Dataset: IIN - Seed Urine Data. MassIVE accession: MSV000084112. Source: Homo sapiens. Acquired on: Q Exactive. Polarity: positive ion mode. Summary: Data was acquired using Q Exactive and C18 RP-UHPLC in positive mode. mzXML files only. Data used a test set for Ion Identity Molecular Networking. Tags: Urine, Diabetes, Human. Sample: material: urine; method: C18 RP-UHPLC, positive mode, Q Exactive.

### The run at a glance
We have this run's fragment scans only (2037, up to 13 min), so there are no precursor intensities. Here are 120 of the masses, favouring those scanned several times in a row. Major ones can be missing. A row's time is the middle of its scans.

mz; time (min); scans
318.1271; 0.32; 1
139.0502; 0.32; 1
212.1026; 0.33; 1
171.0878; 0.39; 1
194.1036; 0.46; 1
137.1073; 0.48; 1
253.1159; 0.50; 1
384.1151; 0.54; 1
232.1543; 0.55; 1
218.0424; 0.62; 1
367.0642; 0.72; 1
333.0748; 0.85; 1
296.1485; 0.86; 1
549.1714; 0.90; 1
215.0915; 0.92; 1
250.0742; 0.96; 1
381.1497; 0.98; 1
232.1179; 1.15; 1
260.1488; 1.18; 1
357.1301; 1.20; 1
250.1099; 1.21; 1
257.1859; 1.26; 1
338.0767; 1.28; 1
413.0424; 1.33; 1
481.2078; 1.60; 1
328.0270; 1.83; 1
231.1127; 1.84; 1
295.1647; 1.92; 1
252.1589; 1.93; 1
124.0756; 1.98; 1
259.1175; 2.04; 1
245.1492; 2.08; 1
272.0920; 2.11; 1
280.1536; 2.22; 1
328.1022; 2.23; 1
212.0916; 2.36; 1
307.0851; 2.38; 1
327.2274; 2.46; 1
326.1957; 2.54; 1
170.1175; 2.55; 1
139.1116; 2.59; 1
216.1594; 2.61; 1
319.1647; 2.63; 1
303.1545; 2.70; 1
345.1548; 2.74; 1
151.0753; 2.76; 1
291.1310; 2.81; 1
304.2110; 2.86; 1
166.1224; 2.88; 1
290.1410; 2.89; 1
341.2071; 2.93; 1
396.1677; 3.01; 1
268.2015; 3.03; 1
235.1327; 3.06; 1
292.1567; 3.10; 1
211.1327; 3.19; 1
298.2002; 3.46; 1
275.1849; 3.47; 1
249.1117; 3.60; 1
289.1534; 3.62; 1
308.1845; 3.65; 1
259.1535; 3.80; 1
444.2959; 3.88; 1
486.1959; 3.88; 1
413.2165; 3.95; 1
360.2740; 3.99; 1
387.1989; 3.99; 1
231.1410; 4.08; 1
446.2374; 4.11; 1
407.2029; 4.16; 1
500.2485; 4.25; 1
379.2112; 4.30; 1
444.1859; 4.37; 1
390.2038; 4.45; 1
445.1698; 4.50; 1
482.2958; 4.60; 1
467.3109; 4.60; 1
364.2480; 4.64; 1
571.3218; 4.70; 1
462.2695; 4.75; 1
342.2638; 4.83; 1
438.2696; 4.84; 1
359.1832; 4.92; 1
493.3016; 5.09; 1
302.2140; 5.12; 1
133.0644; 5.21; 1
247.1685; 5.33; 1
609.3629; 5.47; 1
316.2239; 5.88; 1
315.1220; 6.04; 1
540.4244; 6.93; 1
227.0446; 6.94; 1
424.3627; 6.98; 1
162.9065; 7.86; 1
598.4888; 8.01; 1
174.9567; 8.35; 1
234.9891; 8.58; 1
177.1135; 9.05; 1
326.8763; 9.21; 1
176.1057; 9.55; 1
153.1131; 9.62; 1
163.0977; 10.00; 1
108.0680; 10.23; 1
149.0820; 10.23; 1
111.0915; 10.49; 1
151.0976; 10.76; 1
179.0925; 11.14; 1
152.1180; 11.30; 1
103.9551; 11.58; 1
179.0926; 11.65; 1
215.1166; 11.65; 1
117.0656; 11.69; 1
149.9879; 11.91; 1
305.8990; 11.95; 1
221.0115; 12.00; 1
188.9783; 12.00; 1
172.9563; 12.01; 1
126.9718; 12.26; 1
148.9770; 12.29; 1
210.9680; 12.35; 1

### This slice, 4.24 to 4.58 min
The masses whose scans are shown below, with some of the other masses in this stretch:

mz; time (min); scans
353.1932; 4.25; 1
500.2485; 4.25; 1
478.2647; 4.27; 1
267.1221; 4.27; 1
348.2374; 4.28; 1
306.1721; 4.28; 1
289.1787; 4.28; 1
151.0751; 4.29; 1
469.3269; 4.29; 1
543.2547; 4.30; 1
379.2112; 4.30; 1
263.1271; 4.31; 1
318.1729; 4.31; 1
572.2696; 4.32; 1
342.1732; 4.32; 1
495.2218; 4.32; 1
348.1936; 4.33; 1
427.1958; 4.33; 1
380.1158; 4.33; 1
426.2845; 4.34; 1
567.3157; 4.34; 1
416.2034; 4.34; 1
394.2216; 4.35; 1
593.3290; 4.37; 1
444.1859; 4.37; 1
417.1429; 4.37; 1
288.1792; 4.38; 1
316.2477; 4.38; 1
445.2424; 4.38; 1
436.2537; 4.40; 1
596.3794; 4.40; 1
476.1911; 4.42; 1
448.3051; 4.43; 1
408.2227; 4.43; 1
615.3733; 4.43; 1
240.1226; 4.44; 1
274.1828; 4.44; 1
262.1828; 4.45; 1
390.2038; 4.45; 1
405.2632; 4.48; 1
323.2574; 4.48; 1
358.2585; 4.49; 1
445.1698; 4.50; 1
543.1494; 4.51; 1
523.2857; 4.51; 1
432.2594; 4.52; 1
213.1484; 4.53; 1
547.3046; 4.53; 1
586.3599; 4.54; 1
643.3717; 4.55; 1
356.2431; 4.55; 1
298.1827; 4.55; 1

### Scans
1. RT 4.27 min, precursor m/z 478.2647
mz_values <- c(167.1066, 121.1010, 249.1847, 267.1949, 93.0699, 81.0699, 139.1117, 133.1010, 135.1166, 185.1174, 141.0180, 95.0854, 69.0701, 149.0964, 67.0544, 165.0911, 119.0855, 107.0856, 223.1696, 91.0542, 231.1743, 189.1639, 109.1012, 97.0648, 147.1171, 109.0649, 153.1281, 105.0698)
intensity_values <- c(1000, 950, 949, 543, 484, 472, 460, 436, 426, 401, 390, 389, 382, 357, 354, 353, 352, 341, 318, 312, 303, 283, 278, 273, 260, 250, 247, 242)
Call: Ranked ion formulas (unconfirmed): C22H40NO10+ 0.84; C23H44NO5S2+ 0.11. If right, neutral C22H36O10, [M+NH4]+. Assuming C22H40NO10+: fragment formulas: 267.1949 C16H27O3+, 249.1847 C16H25O2+, 231.1743 C16H23O+, 223.1696 C14H23O2+, 189.1639 C14H21+, 185.1174 C10H17O3+, 167.1066 C10H15O2+, 165.0911 C10H13O2+, 153.1281 C10H17O+, 149.0964 C10H13O+, 147.1171 C11H15+, 141.0180 C6H5O4+, 139.1117 C9H15O+, 135.1166 C10H15+, 133.1010 C10H13+, 121.1010 C9H13+, 119.0855 C9H11+, 109.1012 C8H13+, 109.0649 C7H9O+, 107.0856 C8H11+, 105.0698 C8H9+, 97.0648 C6H9O+, 95.0854 C7H11+, 93.0699 C7H9+, 91.0542 C7H7+, 81.0699 C6H9+, 69.0701 C5H9+, 67.0544 C5H7+.

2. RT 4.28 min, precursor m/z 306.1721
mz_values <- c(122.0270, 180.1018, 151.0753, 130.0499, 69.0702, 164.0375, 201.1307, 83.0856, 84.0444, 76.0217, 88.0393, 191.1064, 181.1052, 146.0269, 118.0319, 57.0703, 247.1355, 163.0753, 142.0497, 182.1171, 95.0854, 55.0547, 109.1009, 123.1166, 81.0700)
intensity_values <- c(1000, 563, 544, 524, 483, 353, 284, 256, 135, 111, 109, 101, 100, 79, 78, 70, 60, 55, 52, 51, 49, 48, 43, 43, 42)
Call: Ranked ion formulas (unconfirmed): C14H28NO4S+ 0.51. If right, neutral C14H27NO4S, [M+H]+. Assuming C14H28NO4S+: fragments: 247.1355 C12H23O3S+, 201.1307 C11H21OS+, 191.1064 C12H15O2+, 182.1171 C10H16NO2+, 164.0375 C5H10NO3S+, 163.0753 C10H11O2+, 151.0753 C9H11O2+, 146.0269 C5H8NO2S+, 142.0497 C6H8NO3+, 130.0499 C5H8NO3+, 123.1166 C9H15+, 122.0270 C3H8NO2S+, 118.0319 C4H8NOS+, 109.1009 C8H13+, 95.0854 C7H11+, 88.0393 C3H6NO2+, 84.0444 C4H6NO+, 83.0856 C6H11+, 81.0700 C6H9+, 76.0217 C2H6NS+, 69.0702 C5H9+, 57.0703 C4H9+, 55.0547 C4H7+.

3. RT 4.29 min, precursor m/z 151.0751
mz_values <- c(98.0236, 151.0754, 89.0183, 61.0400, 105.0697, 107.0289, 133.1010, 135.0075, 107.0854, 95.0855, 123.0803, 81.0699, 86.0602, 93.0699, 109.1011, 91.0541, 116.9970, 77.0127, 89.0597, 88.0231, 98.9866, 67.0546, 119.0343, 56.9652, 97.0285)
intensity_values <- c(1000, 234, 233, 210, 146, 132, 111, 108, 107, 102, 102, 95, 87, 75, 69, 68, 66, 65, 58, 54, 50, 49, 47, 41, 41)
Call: The ion is C9H11O2+. Some main peaks are unassigned, so the spectrum may be mixed.

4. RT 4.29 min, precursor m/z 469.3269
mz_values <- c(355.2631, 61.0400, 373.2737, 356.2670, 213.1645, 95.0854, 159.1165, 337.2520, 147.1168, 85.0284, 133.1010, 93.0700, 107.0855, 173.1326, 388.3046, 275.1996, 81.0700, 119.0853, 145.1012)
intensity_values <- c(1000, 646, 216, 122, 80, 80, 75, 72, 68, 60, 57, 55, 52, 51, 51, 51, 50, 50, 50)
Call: C25H45N2O6+; most likely C25H41NO6 as [M+NH4]+. No structure assigned.
Structure candidates for C25H41NO6 [M+NH4]+, most likely first: CC(CCC(=O)O)C1CCC2C3C(O)CC4CC(OC(N)=O)CCC4(C)C3CC(O)C12C (in silico) 0.22 | none of these 0.78
Peaks: 388.3046 = C21H42NO5+ loss of C4H3NO | 373.2737 = C24H37O3+ | 355.2631 = C24H35O2+ | 337.2520 = C24H33O+ | 275.1996 = C18H27O2+ loss of C7H18N2O4 | 213.1645 = C16H21+ | 173.1326 = C13H17+ | 159.1165 = C12H15+ | 147.1168 = C11H15+ | 145.1012 = C11H13+ | 133.1010 = C10H13+ | 119.0853 = C9H11+ | 107.0855 = C8H11+ | 95.0854 = C7H11+ | 93.0700 = C7H9+ | 85.0284 = C4H5O2+ | 81.0700 = C6H9+

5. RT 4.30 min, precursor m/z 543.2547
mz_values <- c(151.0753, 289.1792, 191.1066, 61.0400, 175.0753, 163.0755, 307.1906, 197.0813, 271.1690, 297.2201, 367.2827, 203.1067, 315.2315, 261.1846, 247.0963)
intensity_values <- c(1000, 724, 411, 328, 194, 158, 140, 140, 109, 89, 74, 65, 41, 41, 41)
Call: Ranked ion formulas (unconfirmed): C25H39N2O11+ 0.53. Assuming C25H39N2O11+: assigned product ions: 367.2827 C22H39O4+, 315.2315 C21H31O2+, 307.1906 C18H27O4+, 297.2201 C21H29O+, 289.1792 C18H25O3+, 271.1690 C18H23O2+, 261.1846 C17H25O2+, 247.0963 C14H15O4+, 203.1067 C13H15O2+, 197.0813 C10H13O4+, 191.1066 C12H15O2+, 175.0753 C11H11O2+, 163.0755 C10H11O2+, 151.0753 C9H11O2+.

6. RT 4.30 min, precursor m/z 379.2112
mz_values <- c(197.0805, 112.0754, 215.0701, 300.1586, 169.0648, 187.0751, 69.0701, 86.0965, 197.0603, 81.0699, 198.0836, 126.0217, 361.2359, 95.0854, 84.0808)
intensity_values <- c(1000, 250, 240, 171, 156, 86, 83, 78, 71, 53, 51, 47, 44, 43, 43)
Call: [M+H]+ of C21H30O6, probably CCCCCCCCCC(=CC1=C(C)C(=O)C(OC)=C(OC)C1=O)C(=O)O.
Structure candidates for C21H30O6 [M+H]+, most likely first: CCCCCCCCCC(=CC1=C(C)C(=O)C(OC)=C(OC)C1=O)C(=O)O 0.71 | none of these 0.29
Peaks: 197.0805 = C10H13O4+ loss of C11H18O2 | 197.0603 = C13H9O2+ | 187.0751 = C12H11O2+ loss of C9H20O4 | 169.0648 = C12H9O+ | 95.0854 = C7H11+ | 81.0699 = C6H9+ | 69.0701 = C5H9+

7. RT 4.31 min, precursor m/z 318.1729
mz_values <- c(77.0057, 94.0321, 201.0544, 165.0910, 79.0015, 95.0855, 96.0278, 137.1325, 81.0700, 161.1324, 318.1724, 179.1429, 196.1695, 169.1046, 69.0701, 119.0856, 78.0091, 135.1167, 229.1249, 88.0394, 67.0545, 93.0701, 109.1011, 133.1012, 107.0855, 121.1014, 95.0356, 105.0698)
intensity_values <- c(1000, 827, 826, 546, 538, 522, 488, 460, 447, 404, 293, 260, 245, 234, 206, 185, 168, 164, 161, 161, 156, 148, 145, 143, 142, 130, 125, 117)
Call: Tentative composition C15H28NO4S+.
Peaks: 318.1724 = precursor | 229.1249 = C12H21O2S+ loss of C3H7NO2 | 196.1695 = C12H22NO+ loss of C3H6O3S | 179.1429 = C12H19O+ loss of C3H9NO3S | 169.1046 = C10H17S+ loss of C5H11NO4 | 165.0910 = C10H13O2+ | 161.1324 = C12H17+ | 137.1325 = C10H17+ loss of C5H11NO4S | 135.1167 = C10H15+ loss of C5H13NO4S | 133.1012 = C10H13+ | 121.1014 = C9H13+ loss of C6H15NO4S | 119.0856 = C9H11+ | 109.1011 = C8H13+ | 107.0855 = C8H11+ | 105.0698 = C8H9+ | 95.0855 = C7H11+ | 94.0321 = C2H8NOS+ | 93.0701 = C7H9+ | 88.0394 = C3H6NO2+ | 81.0700 = C6H9+ | 77.0057 = C2H5OS+ | 69.0701 = C5H9+ | 67.0545 = C5H7+

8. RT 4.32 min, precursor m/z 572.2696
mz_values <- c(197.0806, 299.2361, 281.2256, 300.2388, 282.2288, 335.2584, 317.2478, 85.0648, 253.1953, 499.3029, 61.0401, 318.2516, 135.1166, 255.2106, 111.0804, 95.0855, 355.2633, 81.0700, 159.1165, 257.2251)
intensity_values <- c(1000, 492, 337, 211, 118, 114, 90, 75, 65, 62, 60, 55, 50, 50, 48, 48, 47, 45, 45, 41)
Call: Tentative composition C27H42NO12+. A better scan would help confirm this.
Peaks: 355.2633 = C24H35O2+ | 335.2584 = C21H35O3+ | 317.2478 = C21H33O2+ | 299.2361 = C21H31O+ | 281.2256 = C21H29+ | 257.2251 = C19H29+ | 255.2106 = C19H27+ | 253.1953 = C19H25+ | 197.0806 = C10H13O4+ | 159.1165 = C12H15+ | 135.1166 = C10H15+ | 111.0804 = C7H11O+ | 95.0855 = C7H11+ | 85.0648 = C5H9O+ | 81.0700 = C6H9+

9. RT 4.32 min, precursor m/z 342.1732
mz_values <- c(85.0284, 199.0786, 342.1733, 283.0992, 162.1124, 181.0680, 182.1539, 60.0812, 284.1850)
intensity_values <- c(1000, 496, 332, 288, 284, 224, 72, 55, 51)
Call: C17H28NO4S+; most likely C17H27NO4S as [M+H]+. No structure assigned. A better scan would help confirm this.
Peaks: 342.1733 = precursor | 284.1850 = C15H26NO4+ loss of C2H2S | 283.0992 = C14H19O4S+ loss of C3H9N | 199.0786 = C10H15O2S+ loss of C7H13NO2 | 182.1539 = C11H20NO+ loss of C6H8O3S | 181.0680 = C10H13OS+ loss of C7H15NO3 | 162.1124 = C7H16NO3+ loss of C10H12OS | 85.0284 = C4H5O2+ | 60.0812 = C3H10N+

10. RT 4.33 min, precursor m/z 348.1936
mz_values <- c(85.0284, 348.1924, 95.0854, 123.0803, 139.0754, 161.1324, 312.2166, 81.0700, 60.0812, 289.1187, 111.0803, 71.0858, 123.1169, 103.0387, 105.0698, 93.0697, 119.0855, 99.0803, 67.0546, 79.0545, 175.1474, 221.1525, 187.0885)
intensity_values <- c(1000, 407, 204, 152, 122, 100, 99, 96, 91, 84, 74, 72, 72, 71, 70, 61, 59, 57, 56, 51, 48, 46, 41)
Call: Tentative composition C18H26N3O4+.
Peaks: 348.1924 = precursor | 289.1187 = C15H17N2O4+ loss of C3H9N | 175.1474 = C13H19+ loss of C5H7N3O4 | 161.1324 = C12H17+ loss of C6H9N3O4 | 139.0754 = C8H11O2+ | 123.1169 = C9H15+ | 123.0803 = C8H11O+ | 119.0855 = C9H11+ | 111.0803 = C7H11O+ | 105.0698 = C8H9+ | 103.0387 = C4H7O3+ | 99.0803 = C6H11O+ | 95.0854 = C7H11+ | 93.0697 = C7H9+ | 85.0284 = C4H5O2+ | 81.0700 = C6H9+ | 79.0545 = C6H7+ | 71.0858 = C5H11+ | 67.0546 = C5H7+ | 60.0812 = C3H10N+

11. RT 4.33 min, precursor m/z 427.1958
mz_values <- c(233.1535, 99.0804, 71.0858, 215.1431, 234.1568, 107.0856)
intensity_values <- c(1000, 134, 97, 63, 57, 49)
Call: C21H31O9+; most likely C21H30O9 as [M+H]+. No structure assigned.
Peaks: 233.1535 = C15H21O2+ loss of C6H10O7 | 215.1431 = C15H19O+ | 107.0856 = C8H11+ | 99.0804 = C6H11O+ | 71.0858 = C5H11+

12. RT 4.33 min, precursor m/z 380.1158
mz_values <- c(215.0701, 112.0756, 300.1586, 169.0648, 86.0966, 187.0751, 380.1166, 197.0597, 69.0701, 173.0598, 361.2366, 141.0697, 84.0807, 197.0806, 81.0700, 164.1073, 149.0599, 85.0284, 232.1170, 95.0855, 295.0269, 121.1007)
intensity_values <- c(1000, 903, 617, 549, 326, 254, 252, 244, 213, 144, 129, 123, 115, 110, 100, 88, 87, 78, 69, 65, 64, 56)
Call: C18H22NO6S+; most likely C18H21NO6S as [M+H]+. No structure assigned.
Structure candidates for C18H21NO6S [M+H]+, most likely first: O=C(C=CC=CC=Cc1ccc(OS(=O)(=O)O)c(O)c1)N1CCCCC1 (in silico) 0.05 | O=C(C=CC=CC=Cc1ccc(O)c(OS(=O)(=O)O)c1)N1CCCCC1 (in silico) 0.05 | none of these 0.90
Peaks: 380.1166 = precursor | 300.1586 = C18H22NO3+ loss of SO3 | 295.0269 = C13H11O6S+ loss of C5H11N | 232.1170 = C10H18NO5+ loss of C8H4OS | 215.0701 = C13H11O3+ loss of C5H11NO3S | 197.0806 = C10H13O4+ loss of C8H9NO2S | 197.0597 = C13H9O2+ loss of C5H13NO4S | 187.0751 = C12H11O2+ loss of C6H11NO4S | 173.0598 = C11H9O2+ | 169.0648 = C12H9O+ | 164.1073 = C10H14NO+ | 149.0599 = C9H9O2+ | 141.0697 = C11H9+ | 121.1007 = C9H13+ | 112.0756 = C6H10NO+ | 95.0855 = C7H11+ | 86.0966 = C5H12N+ | 85.0284 = C4H5O2+ | 84.0807 = C5H10N+ | 81.0700 = C6H9+ | 69.0701 = C5H9+

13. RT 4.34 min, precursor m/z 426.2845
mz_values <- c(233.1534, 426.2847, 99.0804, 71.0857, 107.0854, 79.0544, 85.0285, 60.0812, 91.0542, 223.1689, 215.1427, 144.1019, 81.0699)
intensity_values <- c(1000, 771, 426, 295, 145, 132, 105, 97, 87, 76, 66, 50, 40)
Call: Tentative composition C23H40NO6+.
Peaks: 426.2847 = precursor | 233.1534 = C15H21O2+ loss of C8H19NO4 | 223.1689 = C14H23O2+ | 215.1427 = C15H19O+ | 144.1019 = C7H14NO2+ | 107.0854 = C8H11+ | 99.0804 = C6H11O+ | 91.0542 = C7H7+ | 85.0285 = C4H5O2+ | 81.0699 = C6H9+ | 79.0544 = C6H7+ | 71.0857 = C5H11+ | 60.0812 = C3H10N+

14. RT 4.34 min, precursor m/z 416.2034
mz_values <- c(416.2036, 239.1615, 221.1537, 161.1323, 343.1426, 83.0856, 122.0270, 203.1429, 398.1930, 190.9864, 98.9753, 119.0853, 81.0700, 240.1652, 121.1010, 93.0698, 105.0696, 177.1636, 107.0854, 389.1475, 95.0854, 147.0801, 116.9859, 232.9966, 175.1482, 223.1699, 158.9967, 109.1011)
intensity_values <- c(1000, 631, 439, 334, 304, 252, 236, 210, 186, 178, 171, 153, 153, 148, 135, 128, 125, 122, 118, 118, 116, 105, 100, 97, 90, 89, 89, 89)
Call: C21H31NNaO6+; most likely C21H31NO6 as [M+Na]+. No structure assigned. Another ion of the same compound would help confirm this.
Peaks: 416.2036 = precursor | 398.1930 = C21H29NNaO5+ loss of H2O | 239.1615 = C12H24NaO3+ loss of C9H7NO3 | 223.1699 = C14H23O2+ loss of C7H8NNaO4 | 221.1537 = C14H21O2+ loss of C7H10NNaO4 | 203.1429 = C14H19O+ | 177.1636 = C13H21+ | 175.1482 = C13H19+ | 161.1323 = C12H17+ | 147.0801 = C10H11O+ | 121.1010 = C9H13+ | 119.0853 = C9H11+ | 109.1011 = C8H13+ | 107.0854 = C8H11+ | 105.0696 = C8H9+ | 95.0854 = C7H11+ | 93.0698 = C7H9+ | 83.0856 = C6H11+ | 81.0700 = C6H9+

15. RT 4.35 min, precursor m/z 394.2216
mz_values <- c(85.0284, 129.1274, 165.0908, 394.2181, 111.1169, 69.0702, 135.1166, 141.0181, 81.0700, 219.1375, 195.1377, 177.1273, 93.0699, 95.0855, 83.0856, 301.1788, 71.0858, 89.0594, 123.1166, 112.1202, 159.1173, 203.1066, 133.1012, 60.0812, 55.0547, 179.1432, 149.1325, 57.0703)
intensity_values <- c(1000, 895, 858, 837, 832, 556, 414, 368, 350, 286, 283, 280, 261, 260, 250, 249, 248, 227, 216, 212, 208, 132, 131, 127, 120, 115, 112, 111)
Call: Elutes with scan 14, and the two masses fit one molecule, C21H31NO6, as [M+Na]+ there and [M+H]+ here. Without that clue: Ranked ion formulas (unconfirmed): C21H32NO6+ 0.79. Assuming C21H32NO6+: fragments: 301.1788 C19H25O3+, 219.1375 C14H19O2+, 203.1066 C13H15O2+, 195.1377 C12H19O2+, 179.1432 C12H19O+, 177.1273 C12H17O+, 165.0908 C10H13O2+, 159.1173 C12H15+, 149.1325 C11H17+, 141.0181 C6H5O4+, 135.1166 C10H15+, 133.1012 C10H13+, 129.1274 C8H17O+, 123.1166 C9H15+, 111.1169 C8H15+, 95.0855 C7H11+, 93.0699 C7H9+, 85.0284 C4H5O2+, 83.0856 C6H11+, 81.0700 C6H9+, 71.0858 C5H11+, 69.0702 C5H9+, 57.0703 C4H9+, 55.0547 C4H7+.

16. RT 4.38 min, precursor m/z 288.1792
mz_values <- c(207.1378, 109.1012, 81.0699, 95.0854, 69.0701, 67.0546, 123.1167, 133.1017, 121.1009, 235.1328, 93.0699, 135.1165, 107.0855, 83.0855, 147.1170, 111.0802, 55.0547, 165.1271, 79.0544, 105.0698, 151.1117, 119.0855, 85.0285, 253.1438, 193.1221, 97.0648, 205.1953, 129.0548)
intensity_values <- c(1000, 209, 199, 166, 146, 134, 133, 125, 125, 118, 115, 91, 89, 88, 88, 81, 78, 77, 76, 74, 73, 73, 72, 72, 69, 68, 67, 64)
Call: Tentative composition C14H26NO5+.
Peaks: 253.1438 = C14H21O4+ loss of H2O + NH3 | 235.1328 = C14H19O3+ loss of 2 H2O + NH3 | 207.1378 = C13H19O2+ | 193.1221 = C12H17O2+ | 165.1271 = C11H17O+ loss of C3H9NO4 | 151.1117 = C10H15O+ loss of C4H11NO4 | 147.1170 = C11H15+ | 135.1165 = C10H15+ loss of C4H11NO5 | 133.1017 = C10H13+ | 129.0548 = C6H9O3+ loss of C8H17NO2 | 123.1167 = C9H15+ loss of C5H11NO5 | 121.1009 = C9H13+ loss of C5H13NO5 | 119.0855 = C9H11+ | 111.0802 = C7H11O+ loss of C7H15NO4 | 109.1012 = C8H13+ loss of C6H13NO5 | 107.0855 = C8H11+ loss of C6H15NO5 | 105.0698 = C8H9+ | 97.0648 = C6H9O+ loss of C8H17NO4 | 95.0854 = C7H11+ loss of C7H15NO5 | 93.0699 = C7H9+ loss of C7H17NO5 | 85.0285 = C4H5O2+ | 83.0855 = C6H11+ | 81.0699 = C6H9+ | 79.0544 = C6H7+ | 69.0701 = C5H9+ | 67.0546 = C5H7+ | 55.0547 = C4H7+

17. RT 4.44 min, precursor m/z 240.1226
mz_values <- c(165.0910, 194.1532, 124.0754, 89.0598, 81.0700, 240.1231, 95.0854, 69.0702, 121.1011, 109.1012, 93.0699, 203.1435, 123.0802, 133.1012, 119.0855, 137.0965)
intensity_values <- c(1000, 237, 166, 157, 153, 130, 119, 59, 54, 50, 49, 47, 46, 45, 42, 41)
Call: C12H18NO4+; most likely C12H17NO4 as [M+H]+. No structure assigned.
Peaks: 240.1231 = precursor | 165.0910 = C10H13O2+ loss of C2H5NO2 | 137.0965 = C9H13O+ loss of C3H5NO3 | 133.1012 = C10H13+ loss of C2H5NO4 | 124.0754 = C7H10NO+ loss of C5H8O3 | 123.0802 = C8H11O+ loss of C4H7NO3 | 121.1011 = C9H13+ loss of C3H5NO4 | 119.0855 = C9H11+ loss of C3H7NO4 | 109.1012 = C8H13+ loss of C4H5NO4 | 95.0854 = C7H11+ loss of C5H7NO4 | 93.0699 = C7H9+ loss of C5H9NO4 | 89.0598 = C4H9O2+ loss of C8H9NO2 | 81.0700 = C6H9+ loss of C6H9NO4 | 69.0702 = C5H9+ loss of C7H9NO4

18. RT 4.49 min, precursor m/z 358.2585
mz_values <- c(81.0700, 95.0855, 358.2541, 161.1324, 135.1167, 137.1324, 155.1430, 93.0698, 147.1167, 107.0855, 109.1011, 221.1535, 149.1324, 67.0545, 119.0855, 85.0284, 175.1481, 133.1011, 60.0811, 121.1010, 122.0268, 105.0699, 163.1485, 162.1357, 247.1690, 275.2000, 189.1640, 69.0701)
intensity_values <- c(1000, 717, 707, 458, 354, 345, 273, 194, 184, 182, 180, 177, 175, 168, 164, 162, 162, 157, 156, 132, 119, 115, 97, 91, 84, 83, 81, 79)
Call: Ranked ion formulas (unconfirmed): C19H36NO5+ 0.79. Assuming C19H36NO5+: assigned ions: 275.2000 C18H27O2+, 247.1690 C16H23O2+, 189.1640 C14H21+, 175.1481 C13H19+, 163.1485 C12H19+, 161.1324 C12H17+, 155.1430 C10H19O+, 149.1324 C11H17+, 147.1167 C11H15+, 137.1324 C10H17+, 135.1167 C10H15+, 133.1011 C10H13+, 121.1010 C9H13+, 119.0855 C9H11+, 109.1011 C8H13+, 107.0855 C8H11+, 105.0699 C8H9+, 95.0855 C7H11+, 93.0698 C7H9+, 85.0284 C4H5O2+, 81.0700 C6H9+, 69.0701 C5H9+, 67.0545 C5H7+, 60.0811 C3H10N+.

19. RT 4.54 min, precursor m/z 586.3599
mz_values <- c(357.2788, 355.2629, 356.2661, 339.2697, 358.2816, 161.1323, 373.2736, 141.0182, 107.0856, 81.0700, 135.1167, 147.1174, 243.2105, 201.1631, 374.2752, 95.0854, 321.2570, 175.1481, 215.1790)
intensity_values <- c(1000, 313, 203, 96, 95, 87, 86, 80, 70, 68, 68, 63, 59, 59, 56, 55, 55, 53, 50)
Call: C30H52NO10+; most likely C30H48O10 as [M+NH4]+. No structure assigned. Class: Steroids and steroid derivatives.
Structure candidates for C30H48O10 [M+NH4]+, most likely first: CC(CCC(=O)O)C1CCC2C3C(O)CC4CC(OC5OC(C(=O)O)C(O)C(O)C5O)CCC4(C)C3CCC12C 0.14 | chenodeoxycholoyl-24-O-(beta-glucuronate), CC(CCC(=O)OC1OC(C(=O)O)C(O)C(O)C1O)C1CCC2C3C(O)CC4CC(O)CCC4(C)C3CCC12C 0.11 | hyodeoxycholate 6-O-(beta-glucuronate), CC(CCC(=O)O)C1CCC2C3CC(OC4OC(C(=O)O)C(O)C(O)C4O)C4CC(O)CCC4(C)C3CCC12C 0.06 | deoxycholic acid 3-glucuronide, CC(CCC(=O)O)C1CCC2C3CCC4CC(OC5OC(C(=O)O)C(O)C(O)C5O)CCC4(C)C3CC(O)C12C 0.05 | none of these 0.64
Peaks: 373.2736 = C24H37O3+ | 357.2788 = C24H37O2+ | 321.2570 = C24H33+ | 243.2105 = C18H27+ | 215.1790 = C16H23+ | 201.1631 = C15H21+ | 175.1481 = C13H19+ | 161.1323 = C12H17+ | 147.1174 = C11H15+ | 141.0182 = C6H5O4+ | 135.1167 = C10H15+ | 107.0856 = C8H11+ | 95.0854 = C7H11+ | 81.0700 = C6H9+

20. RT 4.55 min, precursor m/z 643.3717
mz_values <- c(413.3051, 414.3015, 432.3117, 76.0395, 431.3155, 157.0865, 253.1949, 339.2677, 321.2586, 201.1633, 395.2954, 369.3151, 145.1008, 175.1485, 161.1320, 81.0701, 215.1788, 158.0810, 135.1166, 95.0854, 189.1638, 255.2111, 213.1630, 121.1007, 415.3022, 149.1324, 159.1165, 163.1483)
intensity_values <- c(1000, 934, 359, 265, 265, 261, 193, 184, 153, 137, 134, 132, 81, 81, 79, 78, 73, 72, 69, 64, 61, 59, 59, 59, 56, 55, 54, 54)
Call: Small ions: 163.1483 C12H19+, 161.1320 C12H17+, 159.1165 C12H15+, 157.0865 C8H13O3+, 149.1324 C11H17+, 145.1008 C11H13+, 135.1166 C10H15+, 121.1007 C9H13+, 95.0854 C7H11+, 81.0701 C6H9+, 76.0395 C2H6NO2+.

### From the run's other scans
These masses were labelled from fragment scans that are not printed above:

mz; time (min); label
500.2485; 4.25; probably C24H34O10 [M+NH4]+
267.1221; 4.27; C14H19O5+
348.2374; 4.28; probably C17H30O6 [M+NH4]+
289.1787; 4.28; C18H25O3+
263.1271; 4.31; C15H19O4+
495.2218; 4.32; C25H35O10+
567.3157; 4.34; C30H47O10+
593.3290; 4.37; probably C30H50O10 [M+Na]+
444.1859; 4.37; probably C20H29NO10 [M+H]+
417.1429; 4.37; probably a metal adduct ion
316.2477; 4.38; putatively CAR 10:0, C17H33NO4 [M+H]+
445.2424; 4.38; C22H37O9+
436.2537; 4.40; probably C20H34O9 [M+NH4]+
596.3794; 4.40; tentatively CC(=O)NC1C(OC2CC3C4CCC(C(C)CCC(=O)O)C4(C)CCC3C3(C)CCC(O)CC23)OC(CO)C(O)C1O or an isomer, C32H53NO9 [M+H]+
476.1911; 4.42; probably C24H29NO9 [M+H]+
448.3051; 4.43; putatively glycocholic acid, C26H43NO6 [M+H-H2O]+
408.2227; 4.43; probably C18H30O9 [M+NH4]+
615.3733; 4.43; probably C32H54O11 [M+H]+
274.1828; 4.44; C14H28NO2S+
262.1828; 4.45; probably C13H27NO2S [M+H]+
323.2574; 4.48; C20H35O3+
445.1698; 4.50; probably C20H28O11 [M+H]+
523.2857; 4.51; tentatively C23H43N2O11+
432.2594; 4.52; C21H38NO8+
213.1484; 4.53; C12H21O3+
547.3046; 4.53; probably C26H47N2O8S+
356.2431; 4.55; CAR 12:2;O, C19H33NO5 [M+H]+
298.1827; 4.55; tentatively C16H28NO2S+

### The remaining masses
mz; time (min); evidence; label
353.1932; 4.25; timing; probably [M+Na]+ of the molecule that gives 348.2374 (C17H30O6)
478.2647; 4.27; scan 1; unknown
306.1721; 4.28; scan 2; unknown
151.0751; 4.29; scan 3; probably C9H11O2+ (the spectrum may be mixed)
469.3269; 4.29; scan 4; probably C25H41NO6 [M+NH4]+
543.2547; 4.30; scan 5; unknown
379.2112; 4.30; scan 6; likely CCCCCCCCCC(=CC1=C(C)C(=O)C(OC)=C(OC)C1=O)C(=O)O, C21H30O6 [M+H]+
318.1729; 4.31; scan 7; tentatively C15H28NO4S+
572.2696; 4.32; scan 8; tentatively C27H42NO12+
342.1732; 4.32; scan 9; probably C17H27NO4S [M+H]+
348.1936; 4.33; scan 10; tentatively C18H26N3O4+
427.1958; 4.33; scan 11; probably C21H30O9 [M+H]+
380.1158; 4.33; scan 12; probably C18H21NO6S [M+H]+
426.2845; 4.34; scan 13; tentatively C23H40NO6+
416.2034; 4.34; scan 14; probably C21H31NO6 [M+Na]+
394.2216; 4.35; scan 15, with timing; probably [M+H]+ of the molecule that gives 416.2034 (C21H31NO6)
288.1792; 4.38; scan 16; tentatively C14H26NO5+
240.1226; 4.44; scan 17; probably C12H17NO4 [M+H]+
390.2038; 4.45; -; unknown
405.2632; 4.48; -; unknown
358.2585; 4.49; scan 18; unknown
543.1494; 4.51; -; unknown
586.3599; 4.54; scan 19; probably C30H48O10 [M+NH4]+
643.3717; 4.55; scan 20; unknown

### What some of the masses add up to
- At 4.28 min, 2 masses probably come from one molecule, C17H30O6: 348.2374 [M+NH4]+ and 353.1932 [M+Na]+.
- At 4.34 min, 2 masses probably come from one molecule, C21H31NO6: 416.2034 [M+Na]+ and 394.2216 [M+H]+.